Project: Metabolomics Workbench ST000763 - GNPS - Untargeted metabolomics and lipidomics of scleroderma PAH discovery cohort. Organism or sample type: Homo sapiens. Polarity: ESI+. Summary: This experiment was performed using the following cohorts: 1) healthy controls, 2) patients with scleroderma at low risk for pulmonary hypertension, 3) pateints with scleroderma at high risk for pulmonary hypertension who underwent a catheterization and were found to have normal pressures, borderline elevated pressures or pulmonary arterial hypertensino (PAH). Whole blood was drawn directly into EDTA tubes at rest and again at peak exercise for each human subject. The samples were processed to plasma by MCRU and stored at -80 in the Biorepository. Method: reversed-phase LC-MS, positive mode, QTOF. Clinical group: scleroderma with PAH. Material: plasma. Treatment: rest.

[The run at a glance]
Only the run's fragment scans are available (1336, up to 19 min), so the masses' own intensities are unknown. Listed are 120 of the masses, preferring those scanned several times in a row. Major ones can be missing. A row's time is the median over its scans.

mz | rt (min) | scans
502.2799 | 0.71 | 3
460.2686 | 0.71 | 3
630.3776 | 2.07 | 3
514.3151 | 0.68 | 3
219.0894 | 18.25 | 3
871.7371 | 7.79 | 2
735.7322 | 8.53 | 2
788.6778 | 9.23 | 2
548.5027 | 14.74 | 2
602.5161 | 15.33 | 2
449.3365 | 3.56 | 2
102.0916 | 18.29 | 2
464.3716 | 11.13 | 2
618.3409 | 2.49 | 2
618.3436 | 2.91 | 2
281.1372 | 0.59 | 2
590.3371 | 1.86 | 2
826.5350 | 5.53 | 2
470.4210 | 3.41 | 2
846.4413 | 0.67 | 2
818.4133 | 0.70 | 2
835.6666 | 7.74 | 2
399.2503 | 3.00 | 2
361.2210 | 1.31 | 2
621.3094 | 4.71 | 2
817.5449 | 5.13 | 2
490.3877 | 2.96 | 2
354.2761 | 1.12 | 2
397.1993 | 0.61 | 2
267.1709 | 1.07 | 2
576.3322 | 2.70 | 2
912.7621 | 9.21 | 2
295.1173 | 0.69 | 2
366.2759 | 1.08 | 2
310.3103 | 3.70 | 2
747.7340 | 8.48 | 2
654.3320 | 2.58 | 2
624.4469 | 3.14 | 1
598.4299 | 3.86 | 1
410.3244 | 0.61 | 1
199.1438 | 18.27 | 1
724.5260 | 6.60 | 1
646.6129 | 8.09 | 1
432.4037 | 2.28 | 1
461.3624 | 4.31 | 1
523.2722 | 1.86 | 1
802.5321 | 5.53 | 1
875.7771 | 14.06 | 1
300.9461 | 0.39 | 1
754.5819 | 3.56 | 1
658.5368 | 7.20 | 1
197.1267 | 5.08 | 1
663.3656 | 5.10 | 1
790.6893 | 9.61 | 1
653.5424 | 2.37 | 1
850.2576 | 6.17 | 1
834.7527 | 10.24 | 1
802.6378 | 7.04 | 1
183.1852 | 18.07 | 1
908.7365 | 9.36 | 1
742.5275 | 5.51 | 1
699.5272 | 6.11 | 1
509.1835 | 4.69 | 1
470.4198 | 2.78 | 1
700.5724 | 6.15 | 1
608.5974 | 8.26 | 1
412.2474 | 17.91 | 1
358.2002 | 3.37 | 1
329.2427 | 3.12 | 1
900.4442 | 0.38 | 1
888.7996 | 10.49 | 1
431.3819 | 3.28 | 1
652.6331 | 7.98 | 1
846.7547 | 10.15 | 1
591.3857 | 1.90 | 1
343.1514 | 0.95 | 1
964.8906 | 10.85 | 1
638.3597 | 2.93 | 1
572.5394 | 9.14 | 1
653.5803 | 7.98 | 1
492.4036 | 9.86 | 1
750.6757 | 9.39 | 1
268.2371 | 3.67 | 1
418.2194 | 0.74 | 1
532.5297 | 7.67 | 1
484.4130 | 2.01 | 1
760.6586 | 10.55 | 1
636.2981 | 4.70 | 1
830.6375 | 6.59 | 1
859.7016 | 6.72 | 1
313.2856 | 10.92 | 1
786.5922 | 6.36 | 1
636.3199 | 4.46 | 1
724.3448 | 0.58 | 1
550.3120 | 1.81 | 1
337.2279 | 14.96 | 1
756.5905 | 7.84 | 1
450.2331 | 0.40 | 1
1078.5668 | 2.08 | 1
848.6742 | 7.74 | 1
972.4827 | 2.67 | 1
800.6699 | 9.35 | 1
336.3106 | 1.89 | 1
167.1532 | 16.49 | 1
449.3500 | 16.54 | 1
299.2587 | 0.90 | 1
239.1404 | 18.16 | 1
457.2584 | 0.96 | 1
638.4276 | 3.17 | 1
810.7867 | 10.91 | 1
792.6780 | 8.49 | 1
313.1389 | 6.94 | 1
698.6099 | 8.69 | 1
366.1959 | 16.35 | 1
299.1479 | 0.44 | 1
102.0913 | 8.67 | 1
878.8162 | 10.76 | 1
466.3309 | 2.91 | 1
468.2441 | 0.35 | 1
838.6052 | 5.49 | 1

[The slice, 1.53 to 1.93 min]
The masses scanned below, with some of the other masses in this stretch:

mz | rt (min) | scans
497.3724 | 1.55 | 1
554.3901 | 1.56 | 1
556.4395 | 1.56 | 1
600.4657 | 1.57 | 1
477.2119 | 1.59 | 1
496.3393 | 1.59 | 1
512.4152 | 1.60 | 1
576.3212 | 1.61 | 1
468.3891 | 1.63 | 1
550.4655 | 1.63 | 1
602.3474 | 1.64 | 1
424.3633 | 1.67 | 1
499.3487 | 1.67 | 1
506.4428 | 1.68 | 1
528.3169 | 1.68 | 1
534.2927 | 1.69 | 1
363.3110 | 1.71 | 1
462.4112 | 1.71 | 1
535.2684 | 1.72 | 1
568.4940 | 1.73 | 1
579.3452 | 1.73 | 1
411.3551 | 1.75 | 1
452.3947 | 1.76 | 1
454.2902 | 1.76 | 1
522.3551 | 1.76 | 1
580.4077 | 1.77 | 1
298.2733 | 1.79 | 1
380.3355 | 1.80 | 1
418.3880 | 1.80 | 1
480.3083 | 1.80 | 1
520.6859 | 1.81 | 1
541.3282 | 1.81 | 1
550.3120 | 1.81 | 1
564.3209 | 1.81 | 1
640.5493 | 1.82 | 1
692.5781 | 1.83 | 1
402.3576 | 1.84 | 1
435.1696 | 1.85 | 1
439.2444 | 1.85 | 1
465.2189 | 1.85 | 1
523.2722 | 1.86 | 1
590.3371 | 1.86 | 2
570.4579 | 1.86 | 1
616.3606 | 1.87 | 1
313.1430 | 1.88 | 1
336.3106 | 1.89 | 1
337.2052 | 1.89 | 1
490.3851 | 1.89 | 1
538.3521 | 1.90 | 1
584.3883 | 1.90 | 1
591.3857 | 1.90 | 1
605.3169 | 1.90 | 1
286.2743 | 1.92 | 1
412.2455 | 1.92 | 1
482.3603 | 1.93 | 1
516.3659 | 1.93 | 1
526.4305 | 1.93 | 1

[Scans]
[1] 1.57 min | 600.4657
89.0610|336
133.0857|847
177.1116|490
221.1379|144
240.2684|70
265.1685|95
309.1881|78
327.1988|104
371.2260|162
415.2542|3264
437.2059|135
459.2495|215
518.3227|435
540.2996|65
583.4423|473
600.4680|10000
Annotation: Tentatively Polidocanol, CCCCCCCCCCCCOCCOCCOCCOCCOCCOCCOCCOCCOCCO or a related isomer (C30H62O10, [M+NH4]+). Likely class: Organooxygen compounds.
Annotated peaks:
  m/z 89.0610 C4H9O2+
  m/z 133.0857 C6H13O3+
  m/z 177.1116 C8H17O4+
  m/z 221.1379 C10H21O5+
  m/z 371.2260 C16H35O9+
  m/z 415.2542 C18H39O10+ (loss of C12H27N)
  m/z 583.4423 C30H63O10+ (loss of NH3)
  m/z 600.4680 C30H66NO10+ precursor

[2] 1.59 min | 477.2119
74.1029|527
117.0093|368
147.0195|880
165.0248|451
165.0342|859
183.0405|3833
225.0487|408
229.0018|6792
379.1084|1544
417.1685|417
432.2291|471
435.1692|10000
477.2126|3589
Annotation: Ion formula probably C22H39O7P2+. Likely class: Benzene and substituted derivatives.
Annotated peaks:
  m/z 229.0018 C5H11O6P2+
  m/z 379.1084 C15H25O7P2+ (loss of C7H14)
  m/z 435.1692 C19H33O7P2+ (loss of C3H6)
  m/z 477.2126 C22H39O7P2+ precursor

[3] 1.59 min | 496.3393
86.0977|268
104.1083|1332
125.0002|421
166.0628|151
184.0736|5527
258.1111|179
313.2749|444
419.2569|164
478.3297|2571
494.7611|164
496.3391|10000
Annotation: Fragments are those of a lysophosphatidylcholine. Mass fits LPC 16:0, C24H50NO7P, as [M+H]+.
Annotated peaks:
  m/z 86.0977 C5H12N+
  m/z 104.1083 C5H14NO+
  m/z 125.0002 C2H6O4P+
  m/z 184.0736 C5H15NO4P+
  m/z 313.2749 C19H37O3+ (loss of C5H14NO4P)
  m/z 478.3297 C24H49NO6P+ (loss of H2O)
  m/z 496.3391 C24H51NO7P+ precursor

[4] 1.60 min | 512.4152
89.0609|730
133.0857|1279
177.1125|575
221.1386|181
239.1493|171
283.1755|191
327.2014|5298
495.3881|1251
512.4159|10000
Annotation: Likely formula C26H54O8 ([M+NH4]+, ion C26H58NO8+). Likely class: Organooxygen compounds.
Ranked candidates for C26H54O8 [M+NH4]+:
  18% Dodecylheptaglycol, CCCCCCCCCCCCOCCOCCOCCOCCOCCOCCOCCO
  7% CCCCCCCCCCC(C)OCCOCCOCCOCCOCCOCCOCCO (in silico)
  6% CCCCCCCC(CCCC)OCCOCCOCCOCCOCCOCCOCCO
  69% not listed
Annotated peaks:
  m/z 89.0609 C4H9O2+
  m/z 133.0857 C6H13O3+
  m/z 177.1125 C8H17O4+
  m/z 327.2014 C14H31O8+ (loss of C12H27N)
  m/z 495.3881 C26H55O8+ (loss of NH3)
  m/z 512.4159 C26H58NO8+ precursor

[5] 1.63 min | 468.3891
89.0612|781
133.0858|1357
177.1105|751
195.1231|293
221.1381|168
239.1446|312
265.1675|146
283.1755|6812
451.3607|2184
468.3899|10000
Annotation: Likely formula C24H50O7 ([M+NH4]+, ion C24H54NO7+). Likely class: Organooxygen compounds.
Ranked candidates for C24H50O7 [M+NH4]+:
  45% Hexaethylene glycol monododecyl ether, CCCCCCCCCCCCOCCOCCOCCOCCOCCOCCO
  4% CCCCCCCCCCC(C)OCCOCCOCCOCCOCCOCCO (in silico)
  3% CCCCCCCC(CCCC)OCCOCCOCCOCCOCCOCCO
  48% not listed
Annotated peaks:
  m/z 195.1231 C8H19O5+
  m/z 283.1755 C12H27O7+ (loss of C12H27N)
  m/z 451.3607 C24H51O7+ (loss of NH3)
  m/z 468.3899 C24H54NO7+ precursor

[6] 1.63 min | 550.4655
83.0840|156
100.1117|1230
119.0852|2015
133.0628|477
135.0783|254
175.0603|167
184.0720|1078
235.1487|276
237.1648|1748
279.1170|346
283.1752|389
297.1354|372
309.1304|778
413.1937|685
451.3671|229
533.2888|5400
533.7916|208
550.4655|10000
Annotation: Fragments with one fitting formula: 119.0852 C9H11+, 100.1117 C6H14N+. No formula scored well. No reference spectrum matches.

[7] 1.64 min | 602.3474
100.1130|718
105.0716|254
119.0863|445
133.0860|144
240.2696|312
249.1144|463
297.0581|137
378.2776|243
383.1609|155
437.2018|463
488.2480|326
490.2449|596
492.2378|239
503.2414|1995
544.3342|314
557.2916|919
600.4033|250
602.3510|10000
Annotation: Neutral losses: C2H7N to 557.2916. Fragments with one fitting formula: 119.0863 C9H11+, 100.1130 C6H14N+. No formula scored well. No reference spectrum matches.

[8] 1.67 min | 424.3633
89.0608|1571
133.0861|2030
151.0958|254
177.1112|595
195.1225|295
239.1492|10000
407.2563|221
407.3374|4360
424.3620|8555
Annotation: Likely Laureth-5, CCCCCCCCCCCCOCCOCCOCCOCCOCCO or a close isomer (C22H46O6, [M+NH4]+). Likely class: Organooxygen compounds.
Annotated peaks:
  m/z 239.1492 C10H23O6+ (loss of C12H27N)
  m/z 407.3374 C22H47O6+ (loss of NH3)
  m/z 424.3620 C22H50NO6+ precursor

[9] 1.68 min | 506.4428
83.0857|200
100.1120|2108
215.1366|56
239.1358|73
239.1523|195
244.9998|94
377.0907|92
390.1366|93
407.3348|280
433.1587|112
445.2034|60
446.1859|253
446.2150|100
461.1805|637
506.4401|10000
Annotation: Fragments with one fitting formula: 100.1120 C6H14N+, 83.0857 C6H11+. No formula scored well. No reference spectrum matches.

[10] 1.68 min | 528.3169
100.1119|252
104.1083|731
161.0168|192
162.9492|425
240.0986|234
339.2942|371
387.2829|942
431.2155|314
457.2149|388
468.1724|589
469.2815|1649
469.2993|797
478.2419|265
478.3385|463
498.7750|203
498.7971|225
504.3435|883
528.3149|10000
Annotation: Fragments with one fitting formula: 104.1083 C5H14NO+, 100.1119 C6H14N+. No formula scored well. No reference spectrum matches.

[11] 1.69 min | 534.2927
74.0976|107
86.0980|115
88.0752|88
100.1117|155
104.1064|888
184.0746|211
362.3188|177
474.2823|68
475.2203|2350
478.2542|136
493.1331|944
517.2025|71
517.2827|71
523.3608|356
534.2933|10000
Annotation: Ion formula probably C24H50KNO7P+. This scan alone may not settle the call.
Annotated peaks:
  m/z 74.0976 C4H12N+
  m/z 100.1117 C6H14N+
  m/z 104.1064 C5H14NO+
  m/z 475.2203 C21H41KO7P+ (loss of C3H9N)
  m/z 534.2933 C24H50KNO7P+ precursor

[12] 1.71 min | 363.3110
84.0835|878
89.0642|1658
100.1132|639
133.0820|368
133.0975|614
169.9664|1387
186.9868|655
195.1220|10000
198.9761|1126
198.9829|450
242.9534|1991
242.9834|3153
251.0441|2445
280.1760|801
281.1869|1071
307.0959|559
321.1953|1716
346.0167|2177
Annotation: Likely formula C20H42O5 ([M+H]+, ion C20H43O5+).

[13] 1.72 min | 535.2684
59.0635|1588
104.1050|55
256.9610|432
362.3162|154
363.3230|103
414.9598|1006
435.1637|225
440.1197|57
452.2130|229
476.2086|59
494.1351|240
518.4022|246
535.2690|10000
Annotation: Ion formula probably C30H40NaO7+. This scan alone may not settle the call.

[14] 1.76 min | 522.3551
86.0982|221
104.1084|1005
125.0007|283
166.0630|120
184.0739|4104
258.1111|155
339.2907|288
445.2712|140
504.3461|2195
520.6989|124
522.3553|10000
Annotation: Lipid: LPC 18:1 (C26H52NO7P, [M+H]+).
Annotated peaks:
  m/z 125.0007 C2H6O4P+
  m/z 184.0739 C5H15NO4P+
  m/z 339.2907 C21H39O3+ (loss of C5H14NO4P)
  m/z 504.3461 C26H51NO6P+ (loss of H2O)
  m/z 522.3553 C26H53NO7P+ precursor

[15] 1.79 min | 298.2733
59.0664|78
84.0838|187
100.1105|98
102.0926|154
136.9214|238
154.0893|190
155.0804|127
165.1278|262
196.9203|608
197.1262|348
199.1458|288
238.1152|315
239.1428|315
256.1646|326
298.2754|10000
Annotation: Likely formula C18H35NO2 ([M+H]+, ion C18H36NO2+).

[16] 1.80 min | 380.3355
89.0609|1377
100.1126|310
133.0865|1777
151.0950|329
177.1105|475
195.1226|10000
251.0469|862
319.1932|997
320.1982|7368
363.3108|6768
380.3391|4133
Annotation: Likely 3,6,9,12-Tetraoxatetracosan-1-ol, CCCCCCCCCCCCOCCOCCOCCOCCO or a close isomer (C20H42O5, [M+NH4]+). Likely class: Organooxygen compounds.
Annotated peaks:
  m/z 195.1226 C8H19O5+ (loss of C12H27N)
  m/z 363.3108 C20H43O5+ (loss of NH3)
  m/z 380.3391 C20H46NO5+ precursor

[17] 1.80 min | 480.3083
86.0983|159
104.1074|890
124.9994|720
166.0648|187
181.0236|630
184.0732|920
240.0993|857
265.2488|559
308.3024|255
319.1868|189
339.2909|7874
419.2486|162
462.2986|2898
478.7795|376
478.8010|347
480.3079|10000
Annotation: Composition C23H47NO7P+; not identified further. Likely class: Glycerophospholipids.
Annotated peaks:
  m/z 104.1074 C5H14NO+
  m/z 124.9994 C2H6O4P+
  m/z 184.0732 C5H15NO4P+
  m/z 240.0993 C8H19NO5P+
  m/z 339.2909 C21H39O3+ (loss of C2H8NO4P)
  m/z 462.2986 C23H45NO6P+ (loss of H2O)
  m/z 480.3079 C23H47NO7P+ precursor

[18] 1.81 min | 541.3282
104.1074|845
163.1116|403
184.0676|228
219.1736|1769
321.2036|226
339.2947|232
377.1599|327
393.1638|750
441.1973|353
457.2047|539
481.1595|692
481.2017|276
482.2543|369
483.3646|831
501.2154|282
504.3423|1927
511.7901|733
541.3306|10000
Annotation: Neutral losses: C3H9N to 482.2543. Fragments with one fitting formula: 104.1074 C5H14NO+. No formula scored well. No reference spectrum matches.

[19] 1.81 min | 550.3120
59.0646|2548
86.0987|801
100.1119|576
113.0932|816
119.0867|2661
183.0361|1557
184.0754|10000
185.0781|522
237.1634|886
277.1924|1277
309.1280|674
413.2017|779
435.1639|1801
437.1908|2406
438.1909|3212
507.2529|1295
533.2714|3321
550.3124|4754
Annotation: Fragments with one fitting formula: 119.0867 C9H11+, 100.1119 C6H14N+. No formula scored well. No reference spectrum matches.

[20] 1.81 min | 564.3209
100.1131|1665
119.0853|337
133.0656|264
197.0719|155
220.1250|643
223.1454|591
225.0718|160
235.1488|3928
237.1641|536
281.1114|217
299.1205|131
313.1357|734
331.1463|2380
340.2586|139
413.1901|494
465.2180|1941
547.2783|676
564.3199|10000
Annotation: Fragments with one fitting formula: 119.0853 C9H11+, 100.1131 C6H14N+. No formula scored well. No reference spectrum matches.

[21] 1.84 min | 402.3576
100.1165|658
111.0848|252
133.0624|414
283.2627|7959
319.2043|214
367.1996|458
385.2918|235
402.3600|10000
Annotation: Ion formula probably C23H48NO4+. This scan alone may not settle the call.
Annotated peaks:
  m/z 283.2627 C18H35O2+ (loss of C5H13NO2)
  m/z 402.3600 C23H48NO4+ precursor

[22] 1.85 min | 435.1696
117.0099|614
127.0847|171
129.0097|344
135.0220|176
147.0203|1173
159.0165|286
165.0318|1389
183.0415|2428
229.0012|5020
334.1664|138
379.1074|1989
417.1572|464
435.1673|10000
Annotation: Likely formula C19H32O7P2 ([M+H]+, ion C19H33O7P2+).

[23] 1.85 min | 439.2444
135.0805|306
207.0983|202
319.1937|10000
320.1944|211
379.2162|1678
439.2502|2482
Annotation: No formula scored well. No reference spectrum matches.

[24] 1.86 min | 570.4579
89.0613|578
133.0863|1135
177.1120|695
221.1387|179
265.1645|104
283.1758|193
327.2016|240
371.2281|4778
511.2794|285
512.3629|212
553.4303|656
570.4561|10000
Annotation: Likely formula C29H60O9 ([M+NH4]+, ion C29H64NO9+). Likely class: Organooxygen compounds.
Ranked candidates for C29H60O9 [M+NH4]+:
  23% CCCCCCCCCCCC(C)OCCOCCOCCOCCOCCOCCOCCOCCO
  6% CCCCCCCCCCCCCOCCOCCOCCOCCOCCOCCOCCOCCO
  3% CCCCCCC(CCCCCC)OCCOCCOCCOCCOCCOCCOCCOCCO (in silico)
  68% not listed
Annotated peaks:
  m/z 133.0863 C6H13O3+
  m/z 177.1120 C8H17O4+
  m/z 283.1758 C12H27O7+
  m/z 327.2016 C14H31O8+
  m/z 371.2281 C16H35O9+ (loss of C13H29N)
  m/z 553.4303 C29H61O9+ (loss of NH3)
  m/z 570.4561 C29H64NO9+ precursor

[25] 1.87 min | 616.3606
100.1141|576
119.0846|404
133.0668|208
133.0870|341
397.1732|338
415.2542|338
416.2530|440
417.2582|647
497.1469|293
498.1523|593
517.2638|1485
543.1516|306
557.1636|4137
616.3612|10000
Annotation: Ion formula probably C29H56NNaO9P+. This ion alone may not settle the call.

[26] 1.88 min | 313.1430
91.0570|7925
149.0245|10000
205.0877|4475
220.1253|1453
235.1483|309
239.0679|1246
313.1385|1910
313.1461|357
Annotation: Likely Benzyl butyl phthalate, CCCCOC(=O)c1ccccc1C(=O)OCc1ccccc1 or a close isomer (C19H20O4, [M+H]+). Likely class: Benzene and substituted derivatives.
Ranked candidates for C19H20O4 [M+H]+:
  45% Benzyl butyl phthalate, CCCCOC(=O)c1ccccc1C(=O)OCc1ccccc1
  55% not listed
Annotated peaks:
  m/z 149.0245 C8H5O3+ (loss of C11H16O)
  m/z 205.0877 C12H13O3+ (loss of C7H8O)
  m/z 220.1253 C17H16+•
  m/z 313.1461 C19H21O4+ precursor

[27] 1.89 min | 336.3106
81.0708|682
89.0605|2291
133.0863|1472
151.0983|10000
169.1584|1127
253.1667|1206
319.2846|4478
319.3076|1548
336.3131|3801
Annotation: Composition C18H42NO4+; not identified further.

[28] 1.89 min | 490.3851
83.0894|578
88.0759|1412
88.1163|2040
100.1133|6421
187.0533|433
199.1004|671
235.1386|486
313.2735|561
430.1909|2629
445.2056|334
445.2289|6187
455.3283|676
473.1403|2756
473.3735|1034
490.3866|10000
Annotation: Fragments with one fitting formula: 100.1133 C6H14N+, 88.0759 C4H10NO+. No formula scored well. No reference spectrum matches.

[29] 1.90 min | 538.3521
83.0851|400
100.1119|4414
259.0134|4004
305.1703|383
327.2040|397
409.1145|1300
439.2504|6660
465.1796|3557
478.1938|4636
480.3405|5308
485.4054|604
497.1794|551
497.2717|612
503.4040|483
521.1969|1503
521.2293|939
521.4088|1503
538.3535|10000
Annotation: Fragments with one fitting formula: 100.1119 C6H14N+, 83.0851 C6H11+. No formula scored well. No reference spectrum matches.

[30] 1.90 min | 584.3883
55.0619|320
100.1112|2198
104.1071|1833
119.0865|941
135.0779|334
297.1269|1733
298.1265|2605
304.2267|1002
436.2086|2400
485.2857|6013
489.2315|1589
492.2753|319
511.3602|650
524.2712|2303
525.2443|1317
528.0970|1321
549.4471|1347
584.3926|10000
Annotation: Fragments with one fitting formula: 119.0865 C9H11+, 104.1071 C5H14NO+, 100.1112 C6H14N+. No formula scored well. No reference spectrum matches.

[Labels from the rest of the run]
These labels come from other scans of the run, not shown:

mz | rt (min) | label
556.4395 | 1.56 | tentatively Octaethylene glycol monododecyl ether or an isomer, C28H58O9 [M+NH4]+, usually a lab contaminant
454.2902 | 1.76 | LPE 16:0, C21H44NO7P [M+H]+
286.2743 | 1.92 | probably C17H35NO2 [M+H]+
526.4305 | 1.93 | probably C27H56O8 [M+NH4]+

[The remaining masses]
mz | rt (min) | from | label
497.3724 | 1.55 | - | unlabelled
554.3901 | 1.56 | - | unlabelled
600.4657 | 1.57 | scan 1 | tentatively Polidocanol or an isomer, C30H62O10 [M+NH4]+, usually a lab contaminant
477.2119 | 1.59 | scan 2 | tentatively C22H39O7P2+
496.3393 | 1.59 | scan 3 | LPC 16:0, C24H50NO7P [M+H]+
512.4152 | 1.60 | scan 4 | probably C26H54O8 [M+NH4]+, in a PEG-type series, so probably a contaminant
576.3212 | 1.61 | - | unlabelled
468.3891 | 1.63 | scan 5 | probably C24H50O7 [M+NH4]+, in a PEG-type series, so probably a contaminant
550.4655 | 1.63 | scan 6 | unlabelled
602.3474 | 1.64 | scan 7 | unlabelled
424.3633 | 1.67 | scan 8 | likely Laureth-5 or an isomer, C22H46O6 [M+NH4]+, usually a lab contaminant
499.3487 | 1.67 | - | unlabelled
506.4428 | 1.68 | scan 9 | unlabelled
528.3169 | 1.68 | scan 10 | unlabelled
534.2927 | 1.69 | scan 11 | tentatively C24H50KNO7P+
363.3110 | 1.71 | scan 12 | probably C20H42O5 [M+H]+
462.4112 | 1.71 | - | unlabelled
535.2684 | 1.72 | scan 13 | tentatively C30H40NaO7+
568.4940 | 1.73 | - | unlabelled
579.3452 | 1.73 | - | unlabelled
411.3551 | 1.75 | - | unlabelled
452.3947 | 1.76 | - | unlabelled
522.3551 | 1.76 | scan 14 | LPC 18:1, C26H52NO7P [M+H]+
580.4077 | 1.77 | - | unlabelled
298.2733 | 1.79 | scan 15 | probably C18H35NO2 [M+H]+
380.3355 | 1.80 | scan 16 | likely 3,6,9,12-Tetraoxatetracosan-1-ol or an isomer, C20H42O5 [M+NH4]+, usually a lab contaminant
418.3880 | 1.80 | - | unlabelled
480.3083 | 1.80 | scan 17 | C23H47NO7P+
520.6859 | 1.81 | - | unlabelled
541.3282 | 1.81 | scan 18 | unlabelled
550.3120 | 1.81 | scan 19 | unlabelled
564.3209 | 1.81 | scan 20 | unlabelled
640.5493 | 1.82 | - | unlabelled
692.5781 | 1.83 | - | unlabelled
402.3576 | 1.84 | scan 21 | tentatively C23H48NO4+
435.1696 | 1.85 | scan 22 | probably C19H32O7P2 [M+H]+
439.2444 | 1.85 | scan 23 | unlabelled
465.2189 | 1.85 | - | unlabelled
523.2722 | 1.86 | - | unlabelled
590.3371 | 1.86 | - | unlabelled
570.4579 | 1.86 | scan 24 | probably C29H60O9 [M+NH4]+
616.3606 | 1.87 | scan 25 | tentatively C29H56NNaO9P+
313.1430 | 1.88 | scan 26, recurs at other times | likely Benzyl butyl phthalate or an isomer, C19H20O4 [M+H]+, usually a lab contaminant (perhaps background, or a peak's tail)
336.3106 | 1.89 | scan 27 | probably C18H42NO4+, in a PEG-type series, so probably a contaminant
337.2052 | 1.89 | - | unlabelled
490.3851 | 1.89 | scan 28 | unlabelled
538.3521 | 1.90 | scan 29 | unlabelled
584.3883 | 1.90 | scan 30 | unlabelled
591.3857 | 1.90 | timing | probably [M+K]+ of the molecule that gives 570.4579 (C29H60O9)
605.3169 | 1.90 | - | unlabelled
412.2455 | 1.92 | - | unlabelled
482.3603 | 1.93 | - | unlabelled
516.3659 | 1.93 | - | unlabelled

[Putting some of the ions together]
- At 1.86 min, 2 masses probably come from one molecule, C29H60O9: 570.4579 [M+NH4]+ and 591.3857 [M+K]+.